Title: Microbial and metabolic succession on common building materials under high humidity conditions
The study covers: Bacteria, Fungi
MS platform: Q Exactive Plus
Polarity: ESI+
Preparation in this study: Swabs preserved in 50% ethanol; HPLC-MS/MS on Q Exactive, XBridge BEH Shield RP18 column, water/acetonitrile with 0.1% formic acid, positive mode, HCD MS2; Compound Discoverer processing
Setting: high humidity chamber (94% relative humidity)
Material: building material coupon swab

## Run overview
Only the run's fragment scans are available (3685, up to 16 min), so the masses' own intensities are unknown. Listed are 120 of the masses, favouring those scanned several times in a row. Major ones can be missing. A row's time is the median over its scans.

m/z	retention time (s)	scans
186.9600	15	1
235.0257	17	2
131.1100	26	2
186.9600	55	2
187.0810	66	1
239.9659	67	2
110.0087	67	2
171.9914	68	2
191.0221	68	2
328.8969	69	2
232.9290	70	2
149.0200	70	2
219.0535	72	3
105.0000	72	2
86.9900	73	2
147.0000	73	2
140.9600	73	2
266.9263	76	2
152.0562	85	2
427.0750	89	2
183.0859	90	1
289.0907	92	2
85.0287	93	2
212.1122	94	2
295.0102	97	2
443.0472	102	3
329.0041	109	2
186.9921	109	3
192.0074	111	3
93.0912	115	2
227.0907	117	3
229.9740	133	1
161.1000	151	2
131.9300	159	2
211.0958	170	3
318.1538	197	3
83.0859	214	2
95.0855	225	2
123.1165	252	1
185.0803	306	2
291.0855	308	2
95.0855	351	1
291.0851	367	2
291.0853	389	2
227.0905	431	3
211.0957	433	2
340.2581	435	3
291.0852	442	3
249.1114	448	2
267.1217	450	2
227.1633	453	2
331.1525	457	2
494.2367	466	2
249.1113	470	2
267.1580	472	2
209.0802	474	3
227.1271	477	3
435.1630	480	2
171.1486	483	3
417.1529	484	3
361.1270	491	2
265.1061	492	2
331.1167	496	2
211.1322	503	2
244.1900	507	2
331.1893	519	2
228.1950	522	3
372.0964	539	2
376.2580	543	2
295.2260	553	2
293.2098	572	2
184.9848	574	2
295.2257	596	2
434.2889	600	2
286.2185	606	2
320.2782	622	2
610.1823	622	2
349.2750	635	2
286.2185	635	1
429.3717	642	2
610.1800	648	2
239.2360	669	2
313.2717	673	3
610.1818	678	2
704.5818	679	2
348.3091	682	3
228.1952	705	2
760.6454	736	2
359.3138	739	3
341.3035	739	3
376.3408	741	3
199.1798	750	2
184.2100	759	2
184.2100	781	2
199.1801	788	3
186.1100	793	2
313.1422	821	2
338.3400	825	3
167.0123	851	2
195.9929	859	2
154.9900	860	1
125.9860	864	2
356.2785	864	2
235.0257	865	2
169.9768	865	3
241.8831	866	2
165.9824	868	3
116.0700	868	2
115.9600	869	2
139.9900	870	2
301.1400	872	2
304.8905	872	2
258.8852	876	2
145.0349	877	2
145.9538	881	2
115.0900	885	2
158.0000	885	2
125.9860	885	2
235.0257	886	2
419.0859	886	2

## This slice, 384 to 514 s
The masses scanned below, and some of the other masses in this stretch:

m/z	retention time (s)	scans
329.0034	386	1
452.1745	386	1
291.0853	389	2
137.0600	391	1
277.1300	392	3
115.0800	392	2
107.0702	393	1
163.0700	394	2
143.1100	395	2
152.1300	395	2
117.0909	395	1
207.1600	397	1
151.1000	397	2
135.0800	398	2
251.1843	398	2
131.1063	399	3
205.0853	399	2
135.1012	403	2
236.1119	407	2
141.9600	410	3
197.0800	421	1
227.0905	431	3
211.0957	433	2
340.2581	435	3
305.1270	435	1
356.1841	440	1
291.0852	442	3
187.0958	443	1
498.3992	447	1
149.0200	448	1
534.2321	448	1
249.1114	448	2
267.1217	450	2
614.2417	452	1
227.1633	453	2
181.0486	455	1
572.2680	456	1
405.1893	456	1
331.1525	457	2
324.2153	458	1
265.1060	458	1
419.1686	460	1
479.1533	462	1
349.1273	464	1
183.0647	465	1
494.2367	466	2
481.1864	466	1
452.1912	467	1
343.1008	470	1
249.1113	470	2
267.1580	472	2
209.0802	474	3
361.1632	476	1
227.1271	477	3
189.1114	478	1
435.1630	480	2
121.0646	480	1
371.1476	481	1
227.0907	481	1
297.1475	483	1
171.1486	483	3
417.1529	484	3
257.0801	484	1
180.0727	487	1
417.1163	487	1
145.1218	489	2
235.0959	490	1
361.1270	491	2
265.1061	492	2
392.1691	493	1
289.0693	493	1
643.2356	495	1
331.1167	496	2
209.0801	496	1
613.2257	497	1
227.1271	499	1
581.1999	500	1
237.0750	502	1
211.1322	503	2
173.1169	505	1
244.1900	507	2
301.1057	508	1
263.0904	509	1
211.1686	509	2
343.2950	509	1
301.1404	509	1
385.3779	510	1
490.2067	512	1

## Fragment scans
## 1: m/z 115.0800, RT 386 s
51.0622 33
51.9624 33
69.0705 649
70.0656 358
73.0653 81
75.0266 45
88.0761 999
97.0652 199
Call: Formula: undetermined. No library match.

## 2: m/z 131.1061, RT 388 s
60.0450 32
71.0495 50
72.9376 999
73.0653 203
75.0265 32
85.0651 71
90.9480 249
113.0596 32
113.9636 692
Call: Likely formula C7H14O2 ([M+H]+, ion C7H15O2+). Some main peaks are unassigned, so the spectrum may be mixed.

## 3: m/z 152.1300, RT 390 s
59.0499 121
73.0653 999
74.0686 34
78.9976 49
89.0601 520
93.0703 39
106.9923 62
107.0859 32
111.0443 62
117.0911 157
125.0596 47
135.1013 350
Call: Formula: undetermined. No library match.

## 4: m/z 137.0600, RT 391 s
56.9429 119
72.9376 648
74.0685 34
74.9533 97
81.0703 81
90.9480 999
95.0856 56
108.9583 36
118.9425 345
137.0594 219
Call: Reads as inorganic or metal-containing ion.

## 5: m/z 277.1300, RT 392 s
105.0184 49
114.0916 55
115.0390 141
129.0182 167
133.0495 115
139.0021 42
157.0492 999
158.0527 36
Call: By mass alone: 115.0390 C5H7O3+, 114.0916 C6H12NO+. Formula: undetermined. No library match.

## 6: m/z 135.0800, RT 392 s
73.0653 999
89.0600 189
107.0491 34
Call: The ion is C9H11O+.

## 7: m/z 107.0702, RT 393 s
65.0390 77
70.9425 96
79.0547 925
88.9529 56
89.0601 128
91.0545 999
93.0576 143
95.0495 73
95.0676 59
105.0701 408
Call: The ion is C4H11O3+. This scan alone may not settle the call. Some main peaks are unassigned, so the spectrum may be mixed.

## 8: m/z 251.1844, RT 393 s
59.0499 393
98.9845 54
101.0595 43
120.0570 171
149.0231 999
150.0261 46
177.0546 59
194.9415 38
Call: Tentative composition C12H27O5+. This spectrum alone may not be enough to confirm it. Some main peaks are unassigned, so the spectrum may be mixed.

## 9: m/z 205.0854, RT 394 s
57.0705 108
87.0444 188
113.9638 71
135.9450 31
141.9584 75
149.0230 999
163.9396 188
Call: The ion is C12H13O3+. This scan alone may not settle the call.
Possible structures for C12H14O4 [M+H-H2O]+ (probability): Diethyl phthalate, CCOC(=O)c1ccccc1C(=O)OCC: 20%; Monobutyl phthalate, CCCCOC(=O)c1ccccc1C(=O)O: 10%; none of these: 70%
Annotated peaks: 149.0230 = C8H5O3+; 87.0444 = C4H7O2+; 57.0705 = C4H9+

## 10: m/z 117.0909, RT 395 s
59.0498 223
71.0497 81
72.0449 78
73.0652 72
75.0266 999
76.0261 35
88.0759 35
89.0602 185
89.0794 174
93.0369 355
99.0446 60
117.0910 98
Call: Likely formula C6H12O2 ([M+H]+, ion C6H13O2+). Some main peaks are unassigned, so the spectrum may be mixed.

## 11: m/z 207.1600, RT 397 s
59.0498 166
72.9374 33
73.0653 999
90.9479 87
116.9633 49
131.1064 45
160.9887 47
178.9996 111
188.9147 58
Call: Tentative composition C10H23O4+. This scan alone may not settle the call.
Possible structures for C10H22O4 [M+H]+ (probability): COCC(C)OCC(C)OCC(C)O: 27%; 2-[2-(2-methoxypropoxy)propoxy]propan-1-ol, COC(C)COC(C)COC(C)CO: 5%; none of these: 68%
Annotated peaks: 131.1064 = C7H15O2+; 73.0653 = C4H9O+; 59.0498 = C3H7O+

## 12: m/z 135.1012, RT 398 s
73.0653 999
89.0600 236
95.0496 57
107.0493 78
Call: [M+H]+ of C6H14O3, probably 2-(2-Ethoxyethoxy)ethanol, CCOCCOCCO.
Possible structures for C6H14O3 [M+H]+ (probability): 2-(2-Ethoxyethoxy)ethanol, CCOCCOCCO: 80%; none of these: 20%
Annotated peaks: 89.0600 = C4H9O2+; 73.0653 = C4H9O+ (*CCOCC)

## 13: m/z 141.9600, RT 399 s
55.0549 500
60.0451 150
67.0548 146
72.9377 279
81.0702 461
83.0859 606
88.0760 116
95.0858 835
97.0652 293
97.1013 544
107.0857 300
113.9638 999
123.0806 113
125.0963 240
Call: Formula: undetermined. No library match.

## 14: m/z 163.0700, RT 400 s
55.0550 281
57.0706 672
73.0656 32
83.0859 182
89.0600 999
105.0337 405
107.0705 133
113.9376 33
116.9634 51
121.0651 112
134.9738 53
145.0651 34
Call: Tentative composition C5H11N2O4+. This spectrum alone may not be enough to confirm it.
Possible structures for C5H10N2O4 [M+H]+ (probability): Serylglycine, NC(CO)C(=O)NCC(=O)O: 33%; none of these: 67%
Annotated peaks: 107.0705 = C4H11O3+; 89.0600 = C4H9O2+; 57.0706 = C4H9+; 55.0550 = C4H7+

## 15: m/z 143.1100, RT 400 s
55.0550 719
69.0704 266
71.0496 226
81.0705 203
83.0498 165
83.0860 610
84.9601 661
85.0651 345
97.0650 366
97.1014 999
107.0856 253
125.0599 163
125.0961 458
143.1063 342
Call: Formula: undetermined. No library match.

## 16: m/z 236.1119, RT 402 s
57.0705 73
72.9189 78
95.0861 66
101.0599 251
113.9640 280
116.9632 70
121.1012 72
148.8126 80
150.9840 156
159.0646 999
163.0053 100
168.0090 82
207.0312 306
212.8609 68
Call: [M+NH4]+ of C9H14O6; best candidate, uncertain: triacetin, CC(=O)OCC(COC(C)=O)OC(C)=O.
Possible structures for C9H14O6 [M+NH4]+ (probability): triacetin, CC(=O)OCC(COC(C)=O)OC(C)=O: 56%; 1,1-diacetyloxypropan-2-yl acetate, CC(=O)OC(C)C(OC(C)=O)OC(C)=O: 8%; none of these: 36%
Annotated peaks: 159.0646 = C7H11O4+; 101.0599 = C5H9O2+; 95.0861 = C7H11+; 57.0705 = C4H9+

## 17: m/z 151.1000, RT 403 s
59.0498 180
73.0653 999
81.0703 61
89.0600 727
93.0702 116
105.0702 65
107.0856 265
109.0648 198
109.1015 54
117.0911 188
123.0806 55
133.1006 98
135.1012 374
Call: By mass alone: 123.0806 C8H11O+, 109.1015 C8H13+, 107.0856 C8H11+, 105.0702 C8H9+, 93.0702 C7H9+, 81.0703 C6H9+. Formula: undetermined. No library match.

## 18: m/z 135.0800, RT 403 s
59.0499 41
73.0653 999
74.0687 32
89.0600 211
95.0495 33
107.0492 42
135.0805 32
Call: The ion is C9H11O+.

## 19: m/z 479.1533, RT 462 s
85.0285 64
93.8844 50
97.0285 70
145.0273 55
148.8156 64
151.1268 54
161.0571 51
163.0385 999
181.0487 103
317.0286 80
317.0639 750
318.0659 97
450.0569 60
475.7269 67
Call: Tentative composition C23H27O11+.
Annotated peaks: 317.0639 = C16H13O7+; 317.0286 = C15H9O8+; 181.0487 = C9H9O4+; 163.0385 = C9H7O3+; 145.0273 = C9H5O2+; 97.0285 = C5H5O2+; 85.0285 = C4H5O2+

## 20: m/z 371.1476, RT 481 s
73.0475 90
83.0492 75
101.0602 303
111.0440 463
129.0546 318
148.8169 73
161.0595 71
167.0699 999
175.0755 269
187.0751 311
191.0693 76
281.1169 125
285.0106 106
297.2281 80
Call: Tentative composition C21H23O6+.
Annotated peaks: 281.1169 = C18H17O3+; 191.0693 = C11H11O3+; 187.0751 = C12H11O2+; 175.0755 = C11H11O2+; 167.0699 = C9H11O3+; 161.0595 = C10H9O2+; 129.0546 = C6H9O3+; 111.0440 = C6H7O2+; 101.0602 = C5H9O2+; 83.0492 = C5H7O+

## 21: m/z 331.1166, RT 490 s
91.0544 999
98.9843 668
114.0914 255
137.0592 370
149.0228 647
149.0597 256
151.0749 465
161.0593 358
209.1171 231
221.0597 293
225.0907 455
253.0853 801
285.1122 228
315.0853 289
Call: Likely formula C18H18O6 ([M+H]+, ion C18H19O6+).
Possible structures for C18H18O6 [M+H]+ (probability): 3,4-bis(4-hydroxy-3-methoxyphenyl)oxolan-2-one, COc1cc(C2COC(=O)C2c2ccc(O)c(OC)c2)ccc1O: 11%; Ficusal, COc1cc(C2Oc3c(OC)cc(C=O)cc3C2CO)ccc1O: 7%; COc1cc(O)cc(C2Oc3c(OC)cc(C=O)cc3C2CO)c1: 5%; none of these: 77%
Annotated peaks: 315.0853 = C17H15O6+; 285.1122 = C17H17O4+; 253.0853 = C16H13O3+; 225.0907 = C15H13O2+; 221.0597 = C15H9O2+; 161.0593 = C10H9O2+; 151.0749 = C9H11O2+; 149.0597 = C9H9O2+; 149.0228 = C8H5O3+; 137.0592 = C8H9O2+; 91.0544 = C7H7+

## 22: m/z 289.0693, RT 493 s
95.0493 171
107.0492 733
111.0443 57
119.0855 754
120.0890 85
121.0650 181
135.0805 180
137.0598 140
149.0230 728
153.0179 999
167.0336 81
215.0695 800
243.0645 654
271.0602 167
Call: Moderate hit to Dihydrokaempferol, O=C1c2c(O)cc(O)cc2OC(c2ccc(O)cc2)C1O; C15H12O6 as [M+H]+. The formula is firmer than the structure.
Annotated peaks: 271.0602 = C15H11O5+; 243.0645 = C14H11O4+; 215.0695 = C13H11O3+; 167.0336 = C8H7O4+; 153.0179 = C7H5O4+; 149.0230 = C8H5O3+; 107.0492 = C7H7O+

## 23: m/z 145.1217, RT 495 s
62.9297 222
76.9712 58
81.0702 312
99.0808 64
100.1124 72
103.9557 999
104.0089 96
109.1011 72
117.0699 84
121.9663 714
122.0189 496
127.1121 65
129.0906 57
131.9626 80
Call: Likely formula C8H16O2 ([M+H]+, ion C8H17O2+). Some main peaks are unassigned, so the spectrum may be mixed.

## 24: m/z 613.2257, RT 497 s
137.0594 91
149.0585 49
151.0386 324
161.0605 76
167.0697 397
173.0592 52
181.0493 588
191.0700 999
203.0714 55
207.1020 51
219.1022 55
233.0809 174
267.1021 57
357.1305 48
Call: Likely formula C32H36O12 ([M+H]+, ion C32H37O12+).
Annotated peaks: 267.1021 = C17H15O3+; 233.0809 = C13H13O4+; 219.1022 = C13H15O3+; 207.1020 = C12H15O3+; 203.0714 = C12H11O3+; 191.0700 = C11H11O3+; 181.0493 = C9H9O4+; 173.0592 = C11H9O2+; 167.0697 = C9H11O3+; 161.0605 = C10H9O2+; 151.0386 = C8H7O3+; 137.0594 = C8H9O2+

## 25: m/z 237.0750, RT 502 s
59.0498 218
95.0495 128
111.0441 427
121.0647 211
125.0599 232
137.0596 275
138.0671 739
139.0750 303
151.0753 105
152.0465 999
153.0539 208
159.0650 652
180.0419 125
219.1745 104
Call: The ion is C12H13O5+.
Annotated peaks: 180.0419 = C9H8O4+•; 153.0539 = C8H9O3+; 152.0465 = C8H8O3+•; 151.0753 = C9H11O2+; 139.0750 = C8H11O2+; 138.0671 = C8H10O2+•; 137.0596 = C8H9O2+; 125.0599 = C7H9O2+; 121.0647 = C8H9O+; 111.0441 = C6H7O2+; 95.0495 = C6H7O+; 59.0498 = C3H7O+

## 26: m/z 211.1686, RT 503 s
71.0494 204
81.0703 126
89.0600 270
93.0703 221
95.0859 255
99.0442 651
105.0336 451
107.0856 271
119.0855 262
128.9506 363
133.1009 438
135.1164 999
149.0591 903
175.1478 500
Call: Likely formula C13H22O2 ([M+H]+, ion C13H23O2+).
Possible structures for C13H22O2 [M+H]+ (probability): 4-(4-hydroxy-2,6,6-trimethylcyclohexen-1-yl)butan-2-one, CC(=O)CCC1=C(C)CC(O)CC1(C)C: 10%; C=C1CCC(O)C(C)(C)C1CCC(C)=O: 7%; CC(=O)CCC1C2(C)CCC(O2)C1(C)C: 5%; none of these: 78%
Annotated peaks: 175.1478 = C13H19+; 135.1164 = C10H15+; 133.1009 = C10H13+; 107.0856 = C8H11+; 99.0442 = C5H7O2+; 95.0859 = C7H11+; 93.0703 = C7H9+; 81.0703 = C6H9+; 71.0494 = C4H7O+

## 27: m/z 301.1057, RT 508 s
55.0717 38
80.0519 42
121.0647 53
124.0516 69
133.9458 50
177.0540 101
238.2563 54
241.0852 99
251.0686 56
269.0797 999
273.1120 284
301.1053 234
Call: The ion is C17H17O5+.
Annotated peaks: 301.1053 = precursor; 273.1120 = C16H17O4+; 269.0797 = C16H13O4+; 251.0686 = C16H11O3+; 241.0852 = C15H13O3+; 177.0540 = C10H9O3+; 121.0647 = C8H9O+

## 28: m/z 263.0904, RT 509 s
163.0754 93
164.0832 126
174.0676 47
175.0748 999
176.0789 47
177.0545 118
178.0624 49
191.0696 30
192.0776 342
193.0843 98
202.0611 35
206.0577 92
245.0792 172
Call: Likely formula C14H14O5 ([M+H]+, ion C14H15O5+).
Possible structures for C14H14O5 [M+H]+ (probability): 6,8-dimethoxy-3-(2-oxopropyl)isochromen-1-one, COc1cc(OC)c2c(=O)oc(CC(C)=O)cc2c1: 36%; 1-acetyl-1-hydroxy-6,8-dimethoxynaphthalen-2-one, COc1cc2c(c(OC)c1)C(O)(C(C)=O)C(=O)C=C2: 6%; none of these: 58%
Annotated peaks: 245.0792 = C14H13O4+; 192.0776 = C11H12O3+•; 177.0545 = C10H9O3+; 175.0748 = C11H11O2+; 164.0832 = C10H12O2+•; 163.0754 = C10H11O2+

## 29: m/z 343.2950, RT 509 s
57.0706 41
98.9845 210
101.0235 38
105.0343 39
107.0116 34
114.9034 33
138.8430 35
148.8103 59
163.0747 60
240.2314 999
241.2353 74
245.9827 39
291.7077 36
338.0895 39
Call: The ion is C19H39N2O3+.
Annotated peaks: 240.2314 = C15H30NO+; 163.0747 = C10H11O2+; 57.0706 = C4H9+

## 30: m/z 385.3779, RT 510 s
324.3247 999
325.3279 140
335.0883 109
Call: The ion is C23H49N2O2+.
Annotated peaks: 324.3247 = C21H42NO+

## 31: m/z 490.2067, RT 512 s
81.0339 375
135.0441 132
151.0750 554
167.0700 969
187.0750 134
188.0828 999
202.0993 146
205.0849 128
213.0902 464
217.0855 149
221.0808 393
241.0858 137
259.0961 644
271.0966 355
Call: Probably not a sample metabolite as such: calcium adduct ion, CaC16H39N4O8Cl+.

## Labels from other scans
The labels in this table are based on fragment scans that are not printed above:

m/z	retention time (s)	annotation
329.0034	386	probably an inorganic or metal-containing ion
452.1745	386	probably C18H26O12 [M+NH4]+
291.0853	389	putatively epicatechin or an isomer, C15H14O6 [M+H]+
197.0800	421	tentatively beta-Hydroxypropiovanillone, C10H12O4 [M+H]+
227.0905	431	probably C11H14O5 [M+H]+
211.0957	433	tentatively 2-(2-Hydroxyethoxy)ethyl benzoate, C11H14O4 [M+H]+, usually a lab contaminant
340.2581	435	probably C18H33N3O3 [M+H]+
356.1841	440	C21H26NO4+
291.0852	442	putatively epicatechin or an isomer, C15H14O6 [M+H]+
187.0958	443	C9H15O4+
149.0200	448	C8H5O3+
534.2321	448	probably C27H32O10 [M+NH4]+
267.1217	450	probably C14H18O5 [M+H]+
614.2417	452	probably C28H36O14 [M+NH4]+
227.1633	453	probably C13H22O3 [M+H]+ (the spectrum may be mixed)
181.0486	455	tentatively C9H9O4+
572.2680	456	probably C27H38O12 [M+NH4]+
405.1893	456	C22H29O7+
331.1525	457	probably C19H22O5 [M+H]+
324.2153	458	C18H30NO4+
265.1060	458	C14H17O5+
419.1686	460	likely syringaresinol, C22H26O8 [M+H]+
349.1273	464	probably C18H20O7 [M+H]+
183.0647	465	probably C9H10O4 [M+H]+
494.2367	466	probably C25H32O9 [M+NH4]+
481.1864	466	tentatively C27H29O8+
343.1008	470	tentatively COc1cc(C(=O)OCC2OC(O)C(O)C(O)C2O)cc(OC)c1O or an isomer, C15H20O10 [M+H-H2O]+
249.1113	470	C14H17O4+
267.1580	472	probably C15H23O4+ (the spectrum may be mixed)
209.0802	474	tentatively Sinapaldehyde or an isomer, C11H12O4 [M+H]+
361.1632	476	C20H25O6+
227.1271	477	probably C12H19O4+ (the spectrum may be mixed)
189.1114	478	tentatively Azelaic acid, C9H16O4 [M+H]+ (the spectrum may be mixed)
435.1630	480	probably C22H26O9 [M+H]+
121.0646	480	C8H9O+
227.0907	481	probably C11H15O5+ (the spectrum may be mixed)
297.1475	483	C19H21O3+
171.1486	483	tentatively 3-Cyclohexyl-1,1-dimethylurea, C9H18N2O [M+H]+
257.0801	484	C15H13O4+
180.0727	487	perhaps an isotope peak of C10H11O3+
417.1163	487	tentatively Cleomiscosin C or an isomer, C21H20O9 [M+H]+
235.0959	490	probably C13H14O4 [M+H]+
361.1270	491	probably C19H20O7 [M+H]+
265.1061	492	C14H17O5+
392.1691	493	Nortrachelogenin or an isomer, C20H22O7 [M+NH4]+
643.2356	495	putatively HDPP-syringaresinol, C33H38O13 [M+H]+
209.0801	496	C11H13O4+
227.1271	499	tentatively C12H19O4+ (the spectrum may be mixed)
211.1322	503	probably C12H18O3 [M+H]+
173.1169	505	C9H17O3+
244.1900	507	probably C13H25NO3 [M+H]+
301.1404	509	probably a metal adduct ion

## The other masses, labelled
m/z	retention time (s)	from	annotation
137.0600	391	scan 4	probably an inorganic or metal-containing ion
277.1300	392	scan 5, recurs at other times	no label (perhaps background, or a peak's tail)
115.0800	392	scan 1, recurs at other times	no label (perhaps background, or a peak's tail)
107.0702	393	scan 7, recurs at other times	probably C4H11O3+ (the spectrum may be mixed) (perhaps background, or a peak's tail)
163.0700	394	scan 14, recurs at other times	tentatively C5H11N2O4+ (perhaps background, or a peak's tail)
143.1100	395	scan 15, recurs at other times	no label (perhaps background, or a peak's tail)
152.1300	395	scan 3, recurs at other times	no label (perhaps background, or a peak's tail)
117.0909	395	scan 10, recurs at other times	probably C6H12O2 [M+H]+ (the spectrum may be mixed) (perhaps background, or a peak's tail)
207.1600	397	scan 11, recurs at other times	tentatively C10H23O4+ (perhaps background, or a peak's tail)
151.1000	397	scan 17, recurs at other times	no label (perhaps background, or a peak's tail)
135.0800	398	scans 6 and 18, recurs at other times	probably C9H11O+ (perhaps background, or a peak's tail)
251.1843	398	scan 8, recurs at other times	tentatively C12H27O5+ (the spectrum may be mixed) (perhaps background, or a peak's tail)
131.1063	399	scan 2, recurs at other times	probably C7H14O2 [M+H]+ (the spectrum may be mixed) (perhaps background, or a peak's tail)
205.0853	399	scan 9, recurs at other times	probably C12H13O3+ (perhaps background, or a peak's tail)
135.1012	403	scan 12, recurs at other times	likely 2-(2-Ethoxyethoxy)ethanol, C6H14O3 [M+H]+, usually a lab contaminant (perhaps background, or a peak's tail)
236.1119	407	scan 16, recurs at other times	tentatively triacetin, C9H14O6 [M+NH4]+ (perhaps background, or a peak's tail)
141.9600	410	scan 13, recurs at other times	no label (perhaps background, or a peak's tail)
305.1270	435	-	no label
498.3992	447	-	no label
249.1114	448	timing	probably [M+H-H2O]+ of the molecule that gives 267.1217 (C14H18O5)
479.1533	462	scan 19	tentatively C23H27O11+
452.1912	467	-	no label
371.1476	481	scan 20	tentatively C21H23O6+
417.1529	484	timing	probably [M+H-H2O]+ of the molecule that gives 435.1630 (C22H26O9)
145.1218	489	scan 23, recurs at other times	probably C8H16O2 [M+H]+ (the spectrum may be mixed) (perhaps background, or a peak's tail)
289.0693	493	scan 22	tentatively Dihydrokaempferol or an isomer, C15H12O6 [M+H]+
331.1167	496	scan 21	probably C18H18O6 [M+H]+
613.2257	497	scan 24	probably C32H36O12 [M+H]+
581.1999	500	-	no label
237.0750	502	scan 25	C12H13O5+
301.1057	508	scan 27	C17H17O5+
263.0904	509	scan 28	probably C14H14O5 [M+H]+
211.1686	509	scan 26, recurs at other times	probably C13H22O2 [M+H]+ (perhaps background, or a peak's tail)
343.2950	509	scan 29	C19H39N2O3+
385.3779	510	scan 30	C23H49N2O2+
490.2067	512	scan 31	probably a calcium adduct ion

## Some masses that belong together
- At 450 s, 2 masses probably come from one molecule, C14H18O5: 267.1217 [M+H]+ and 249.1114 [M+H-H2O]+.
- At 480 s, 2 masses probably come from one molecule, C22H26O9: 435.1630 [M+H]+ and 417.1529 [M+H-H2O]+.